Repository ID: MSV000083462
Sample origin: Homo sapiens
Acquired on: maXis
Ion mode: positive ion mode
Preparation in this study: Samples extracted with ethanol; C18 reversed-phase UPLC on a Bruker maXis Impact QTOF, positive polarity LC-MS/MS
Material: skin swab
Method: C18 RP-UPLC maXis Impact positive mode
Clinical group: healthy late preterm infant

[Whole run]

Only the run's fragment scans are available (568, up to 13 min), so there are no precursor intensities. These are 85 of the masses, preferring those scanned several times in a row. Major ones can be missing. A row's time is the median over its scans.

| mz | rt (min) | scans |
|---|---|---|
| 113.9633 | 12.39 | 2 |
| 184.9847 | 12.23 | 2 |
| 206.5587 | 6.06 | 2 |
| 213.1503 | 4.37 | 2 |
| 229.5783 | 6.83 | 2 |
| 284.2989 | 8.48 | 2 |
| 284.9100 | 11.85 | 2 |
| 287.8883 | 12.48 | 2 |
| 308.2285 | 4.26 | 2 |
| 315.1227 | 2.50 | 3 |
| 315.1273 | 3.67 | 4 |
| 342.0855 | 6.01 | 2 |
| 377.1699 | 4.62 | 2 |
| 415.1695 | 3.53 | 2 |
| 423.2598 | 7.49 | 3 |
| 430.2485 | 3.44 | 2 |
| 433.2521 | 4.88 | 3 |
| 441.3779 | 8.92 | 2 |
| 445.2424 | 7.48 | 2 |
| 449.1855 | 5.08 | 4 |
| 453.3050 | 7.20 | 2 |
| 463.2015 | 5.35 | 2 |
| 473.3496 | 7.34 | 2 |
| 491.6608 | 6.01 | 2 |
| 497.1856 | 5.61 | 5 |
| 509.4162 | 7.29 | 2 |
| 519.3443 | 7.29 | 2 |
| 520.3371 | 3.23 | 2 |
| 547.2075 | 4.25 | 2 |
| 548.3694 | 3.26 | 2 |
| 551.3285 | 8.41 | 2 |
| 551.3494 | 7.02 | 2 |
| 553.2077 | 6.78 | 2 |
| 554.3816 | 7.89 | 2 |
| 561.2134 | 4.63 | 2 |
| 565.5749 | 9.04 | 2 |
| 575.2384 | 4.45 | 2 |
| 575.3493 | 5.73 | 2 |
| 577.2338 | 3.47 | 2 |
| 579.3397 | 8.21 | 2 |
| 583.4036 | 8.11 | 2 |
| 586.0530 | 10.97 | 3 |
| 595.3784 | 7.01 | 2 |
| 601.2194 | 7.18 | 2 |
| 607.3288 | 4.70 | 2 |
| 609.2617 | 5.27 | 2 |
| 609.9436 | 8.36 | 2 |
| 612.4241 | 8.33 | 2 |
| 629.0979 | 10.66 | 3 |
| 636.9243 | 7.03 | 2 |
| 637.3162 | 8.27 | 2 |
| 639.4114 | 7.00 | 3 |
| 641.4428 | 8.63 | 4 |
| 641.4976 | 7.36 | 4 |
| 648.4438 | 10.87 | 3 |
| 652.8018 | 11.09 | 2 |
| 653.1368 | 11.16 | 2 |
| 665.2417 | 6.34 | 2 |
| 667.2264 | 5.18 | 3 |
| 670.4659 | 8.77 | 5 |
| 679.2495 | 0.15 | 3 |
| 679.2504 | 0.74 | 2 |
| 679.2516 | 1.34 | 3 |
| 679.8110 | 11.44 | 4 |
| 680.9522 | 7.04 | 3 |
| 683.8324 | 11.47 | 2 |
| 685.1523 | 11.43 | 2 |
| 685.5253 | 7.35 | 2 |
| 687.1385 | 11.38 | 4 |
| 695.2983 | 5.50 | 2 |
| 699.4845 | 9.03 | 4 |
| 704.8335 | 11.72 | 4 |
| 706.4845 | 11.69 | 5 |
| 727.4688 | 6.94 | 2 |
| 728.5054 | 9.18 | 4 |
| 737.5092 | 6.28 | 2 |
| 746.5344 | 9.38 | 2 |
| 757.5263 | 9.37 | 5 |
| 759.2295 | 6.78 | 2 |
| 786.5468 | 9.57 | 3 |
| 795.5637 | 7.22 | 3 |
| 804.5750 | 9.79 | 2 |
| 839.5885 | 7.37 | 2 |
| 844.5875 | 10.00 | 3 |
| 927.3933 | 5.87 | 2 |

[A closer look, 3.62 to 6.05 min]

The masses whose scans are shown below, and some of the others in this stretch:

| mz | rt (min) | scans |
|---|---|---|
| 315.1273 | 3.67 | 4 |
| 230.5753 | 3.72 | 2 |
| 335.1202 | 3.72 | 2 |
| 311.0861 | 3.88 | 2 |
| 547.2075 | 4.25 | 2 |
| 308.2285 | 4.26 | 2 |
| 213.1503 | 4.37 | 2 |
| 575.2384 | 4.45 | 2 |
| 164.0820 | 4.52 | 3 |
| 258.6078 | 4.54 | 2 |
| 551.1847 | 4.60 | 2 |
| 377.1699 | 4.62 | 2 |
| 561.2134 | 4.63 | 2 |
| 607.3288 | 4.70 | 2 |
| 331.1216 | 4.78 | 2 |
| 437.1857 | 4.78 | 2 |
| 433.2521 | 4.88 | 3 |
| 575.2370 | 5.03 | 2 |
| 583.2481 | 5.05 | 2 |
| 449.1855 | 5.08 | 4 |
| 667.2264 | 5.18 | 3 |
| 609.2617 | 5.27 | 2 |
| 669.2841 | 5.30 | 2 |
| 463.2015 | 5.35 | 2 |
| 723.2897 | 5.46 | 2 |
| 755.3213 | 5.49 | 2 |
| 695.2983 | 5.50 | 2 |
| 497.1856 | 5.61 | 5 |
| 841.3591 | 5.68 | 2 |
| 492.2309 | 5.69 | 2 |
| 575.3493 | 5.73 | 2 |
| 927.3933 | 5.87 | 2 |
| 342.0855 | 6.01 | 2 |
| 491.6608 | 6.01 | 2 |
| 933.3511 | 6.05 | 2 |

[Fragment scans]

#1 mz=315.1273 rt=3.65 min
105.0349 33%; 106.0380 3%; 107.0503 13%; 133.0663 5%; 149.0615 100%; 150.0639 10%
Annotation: Likely Diethylene glycol dibenzoate, O=C(OCCOCCOC(=O)c1ccccc1)c1ccccc1 or a close isomer (C18H18O5, [M+H]+). Confidence 0.89.
Peak assignments:
m/z 149.0615 C9H9O2+
m/z 133.0663 C9H9O+
m/z 107.0503 C7H7O+
m/z 105.0349 C7H5O+
Ranked candidates for C18H18O5 [M+H]+:
0.48 Diethylene glycol dibenzoate, O=C(OCCOCCOC(=O)c1ccccc1)c1ccccc1
0.52 other

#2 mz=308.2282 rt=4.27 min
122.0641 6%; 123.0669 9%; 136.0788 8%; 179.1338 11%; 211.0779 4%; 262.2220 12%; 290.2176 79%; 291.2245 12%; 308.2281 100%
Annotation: Precursor loses H2O to 290.2176, CH2O2 to 262.2220.

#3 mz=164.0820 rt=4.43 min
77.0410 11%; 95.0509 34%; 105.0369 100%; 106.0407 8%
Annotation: Ion formula probably C8H10N3O+. Some main peaks are unassigned, so the spectrum may be mixed.

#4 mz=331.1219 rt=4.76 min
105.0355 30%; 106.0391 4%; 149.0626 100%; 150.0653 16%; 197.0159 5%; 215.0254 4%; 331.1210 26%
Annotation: Ion formula probably C18H19O6+. A better scan would help confirm this. Some main peaks are unassigned, so the spectrum may be mixed.

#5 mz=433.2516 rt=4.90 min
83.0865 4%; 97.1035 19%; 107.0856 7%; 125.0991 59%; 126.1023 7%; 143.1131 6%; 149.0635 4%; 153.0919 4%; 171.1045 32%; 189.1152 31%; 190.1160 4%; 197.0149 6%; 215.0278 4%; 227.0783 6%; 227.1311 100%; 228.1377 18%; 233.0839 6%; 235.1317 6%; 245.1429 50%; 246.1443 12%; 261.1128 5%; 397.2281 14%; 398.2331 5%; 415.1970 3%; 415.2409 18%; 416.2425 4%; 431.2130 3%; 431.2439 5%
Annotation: Precursor loses H2O to 415.2409, 2 H2O to 397.2281.

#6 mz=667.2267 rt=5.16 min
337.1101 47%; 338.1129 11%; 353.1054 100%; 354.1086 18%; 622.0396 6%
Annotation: Ranked ion formulas (unconfirmed): C31H39O16+ 0.36.

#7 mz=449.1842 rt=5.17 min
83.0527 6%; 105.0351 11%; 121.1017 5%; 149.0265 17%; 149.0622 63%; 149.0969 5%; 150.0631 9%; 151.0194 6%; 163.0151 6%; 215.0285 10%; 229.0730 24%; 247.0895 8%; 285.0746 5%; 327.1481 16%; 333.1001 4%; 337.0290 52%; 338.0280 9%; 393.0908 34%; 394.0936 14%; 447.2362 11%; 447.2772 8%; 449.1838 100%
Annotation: Ion formula probably C21H30NaO9+. A better scan would help confirm this. Some main peaks are unassigned, so the spectrum may be mixed.

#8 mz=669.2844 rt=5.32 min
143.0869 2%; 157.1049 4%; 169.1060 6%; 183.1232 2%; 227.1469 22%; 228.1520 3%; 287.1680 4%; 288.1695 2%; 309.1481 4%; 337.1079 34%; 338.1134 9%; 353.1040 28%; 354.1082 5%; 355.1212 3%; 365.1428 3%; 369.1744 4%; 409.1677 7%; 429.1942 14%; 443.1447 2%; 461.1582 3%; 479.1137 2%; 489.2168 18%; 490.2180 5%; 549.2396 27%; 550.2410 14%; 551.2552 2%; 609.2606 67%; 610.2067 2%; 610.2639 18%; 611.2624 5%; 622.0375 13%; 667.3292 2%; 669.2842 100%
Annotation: Precursor loses C2H4O2 to 609.2606, C6H12O6 to 489.2168.

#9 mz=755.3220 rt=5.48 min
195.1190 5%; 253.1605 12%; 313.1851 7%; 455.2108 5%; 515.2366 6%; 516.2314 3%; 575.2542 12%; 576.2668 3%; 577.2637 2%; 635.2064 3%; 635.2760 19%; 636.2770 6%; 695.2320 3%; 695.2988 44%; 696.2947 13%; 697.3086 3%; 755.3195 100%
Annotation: Precursor loses C2H4O2 to 695.2988, C6H12O6 to 575.2542.

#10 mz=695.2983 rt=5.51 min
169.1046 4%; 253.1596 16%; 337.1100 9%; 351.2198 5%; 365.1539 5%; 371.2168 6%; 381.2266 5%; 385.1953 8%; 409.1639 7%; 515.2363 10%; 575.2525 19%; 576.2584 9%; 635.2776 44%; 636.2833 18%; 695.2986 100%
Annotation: Ion formula probably C32H48NaO15+. A better scan would help confirm this. Confidence 0.59.
Peak assignments:
m/z 635.2776 C32H43O13+
m/z 385.1953 C21H30NaO5+
m/z 371.2168 C21H32NaO4+
m/z 351.2198 C20H31O5+

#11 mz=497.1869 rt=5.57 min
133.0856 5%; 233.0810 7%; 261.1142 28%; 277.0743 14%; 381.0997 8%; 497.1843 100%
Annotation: Ranked ion formulas (unconfirmed): C20H33O14+ 0.47.

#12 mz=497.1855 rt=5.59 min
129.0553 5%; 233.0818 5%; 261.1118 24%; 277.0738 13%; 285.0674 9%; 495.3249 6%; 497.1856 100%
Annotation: Ranked ion formulas (unconfirmed): C24H33O9S+ 0.17.

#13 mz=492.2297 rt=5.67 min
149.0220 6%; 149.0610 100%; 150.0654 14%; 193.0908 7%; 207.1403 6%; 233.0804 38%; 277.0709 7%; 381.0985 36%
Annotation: Likely formula C25H30O9 ([M+NH4]+, ion C25H34NO9+). Another ion of the same compound would help confirm this. Confidence 0.74.
Peak assignments:
m/z 277.0709 C14H13O6+
m/z 233.0804 C13H13O4+
m/z 207.1403 C13H19O2+
m/z 149.0610 C9H9O2+
m/z 149.0220 C8H5O3+

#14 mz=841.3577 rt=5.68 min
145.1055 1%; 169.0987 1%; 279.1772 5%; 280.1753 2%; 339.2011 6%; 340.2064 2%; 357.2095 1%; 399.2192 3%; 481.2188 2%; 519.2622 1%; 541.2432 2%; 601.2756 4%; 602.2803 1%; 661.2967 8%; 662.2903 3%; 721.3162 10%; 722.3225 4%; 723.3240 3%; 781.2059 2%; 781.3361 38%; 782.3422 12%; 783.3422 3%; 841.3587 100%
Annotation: Precursor loses C2H4O2 to 781.3361, C6H12O6 to 661.2967.

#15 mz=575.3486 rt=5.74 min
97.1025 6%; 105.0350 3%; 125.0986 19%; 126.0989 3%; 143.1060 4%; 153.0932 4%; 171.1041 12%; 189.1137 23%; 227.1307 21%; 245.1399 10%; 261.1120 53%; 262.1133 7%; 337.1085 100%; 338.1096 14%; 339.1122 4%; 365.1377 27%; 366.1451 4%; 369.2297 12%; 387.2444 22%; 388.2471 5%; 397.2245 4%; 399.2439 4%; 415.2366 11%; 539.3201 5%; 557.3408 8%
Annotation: Ion formula probably C29H51O11+. A better scan would help confirm this. Some main peaks are unassigned, so the spectrum may be mixed.

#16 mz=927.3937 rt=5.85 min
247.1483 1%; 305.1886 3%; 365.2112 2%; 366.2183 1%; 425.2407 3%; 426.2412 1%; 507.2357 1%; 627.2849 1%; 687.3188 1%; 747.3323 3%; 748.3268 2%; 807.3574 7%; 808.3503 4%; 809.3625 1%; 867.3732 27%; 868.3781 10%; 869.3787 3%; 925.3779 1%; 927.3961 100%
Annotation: Precursor loses C2H4O2 to 867.3732, C6H12O6 to 747.3323.

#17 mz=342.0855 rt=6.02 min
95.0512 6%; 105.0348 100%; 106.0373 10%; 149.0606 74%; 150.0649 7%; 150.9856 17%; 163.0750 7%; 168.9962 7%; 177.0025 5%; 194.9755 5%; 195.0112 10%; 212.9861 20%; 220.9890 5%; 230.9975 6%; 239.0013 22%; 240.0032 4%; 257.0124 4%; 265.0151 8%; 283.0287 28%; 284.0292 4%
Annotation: Small ions: 95.0512 C6H7O+.

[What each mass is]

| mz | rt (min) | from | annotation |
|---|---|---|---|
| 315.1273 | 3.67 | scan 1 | likely Diethylene glycol dibenzoate or an isomer, C18H18O5 [M+H]+, usually a lab contaminant |
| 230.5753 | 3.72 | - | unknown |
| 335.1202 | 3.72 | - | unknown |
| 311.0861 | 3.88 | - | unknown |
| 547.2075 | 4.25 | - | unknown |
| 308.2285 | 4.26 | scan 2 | unknown |
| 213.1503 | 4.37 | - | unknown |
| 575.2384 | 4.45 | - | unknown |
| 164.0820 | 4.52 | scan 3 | tentatively C8H10N3O+ (the spectrum may be mixed) |
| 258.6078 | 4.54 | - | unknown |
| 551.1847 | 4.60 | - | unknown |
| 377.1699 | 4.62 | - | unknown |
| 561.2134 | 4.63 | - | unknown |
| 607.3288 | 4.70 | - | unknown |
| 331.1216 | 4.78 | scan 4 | tentatively C18H19O6+ (the spectrum may be mixed) |
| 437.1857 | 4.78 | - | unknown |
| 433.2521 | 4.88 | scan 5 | unknown |
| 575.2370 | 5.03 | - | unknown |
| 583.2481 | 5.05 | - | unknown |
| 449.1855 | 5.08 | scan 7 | tentatively C21H30NaO9+ (the spectrum may be mixed) |
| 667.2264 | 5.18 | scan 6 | unknown |
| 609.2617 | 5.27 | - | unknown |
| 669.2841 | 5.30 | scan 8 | unknown |
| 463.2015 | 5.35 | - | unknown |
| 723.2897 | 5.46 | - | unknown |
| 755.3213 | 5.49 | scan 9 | unknown |
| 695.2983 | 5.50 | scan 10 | tentatively C32H48NaO15+ |
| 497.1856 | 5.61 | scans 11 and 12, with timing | probably [M+Na]+ of the molecule that gives 492.2309 (C25H30O9) |
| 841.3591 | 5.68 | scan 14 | unknown |
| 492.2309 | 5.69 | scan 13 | probably C25H30O9 [M+NH4]+ |
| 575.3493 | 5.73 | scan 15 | tentatively C29H51O11+ (the spectrum may be mixed) |
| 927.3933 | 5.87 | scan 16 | unknown |
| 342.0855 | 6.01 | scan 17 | unknown |
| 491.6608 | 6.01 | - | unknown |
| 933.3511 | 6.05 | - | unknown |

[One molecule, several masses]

- At 5.69 min, 2 masses probably come from one molecule, C25H30O9: 492.2309 [M+NH4]+ and 497.1856 [M+Na]+.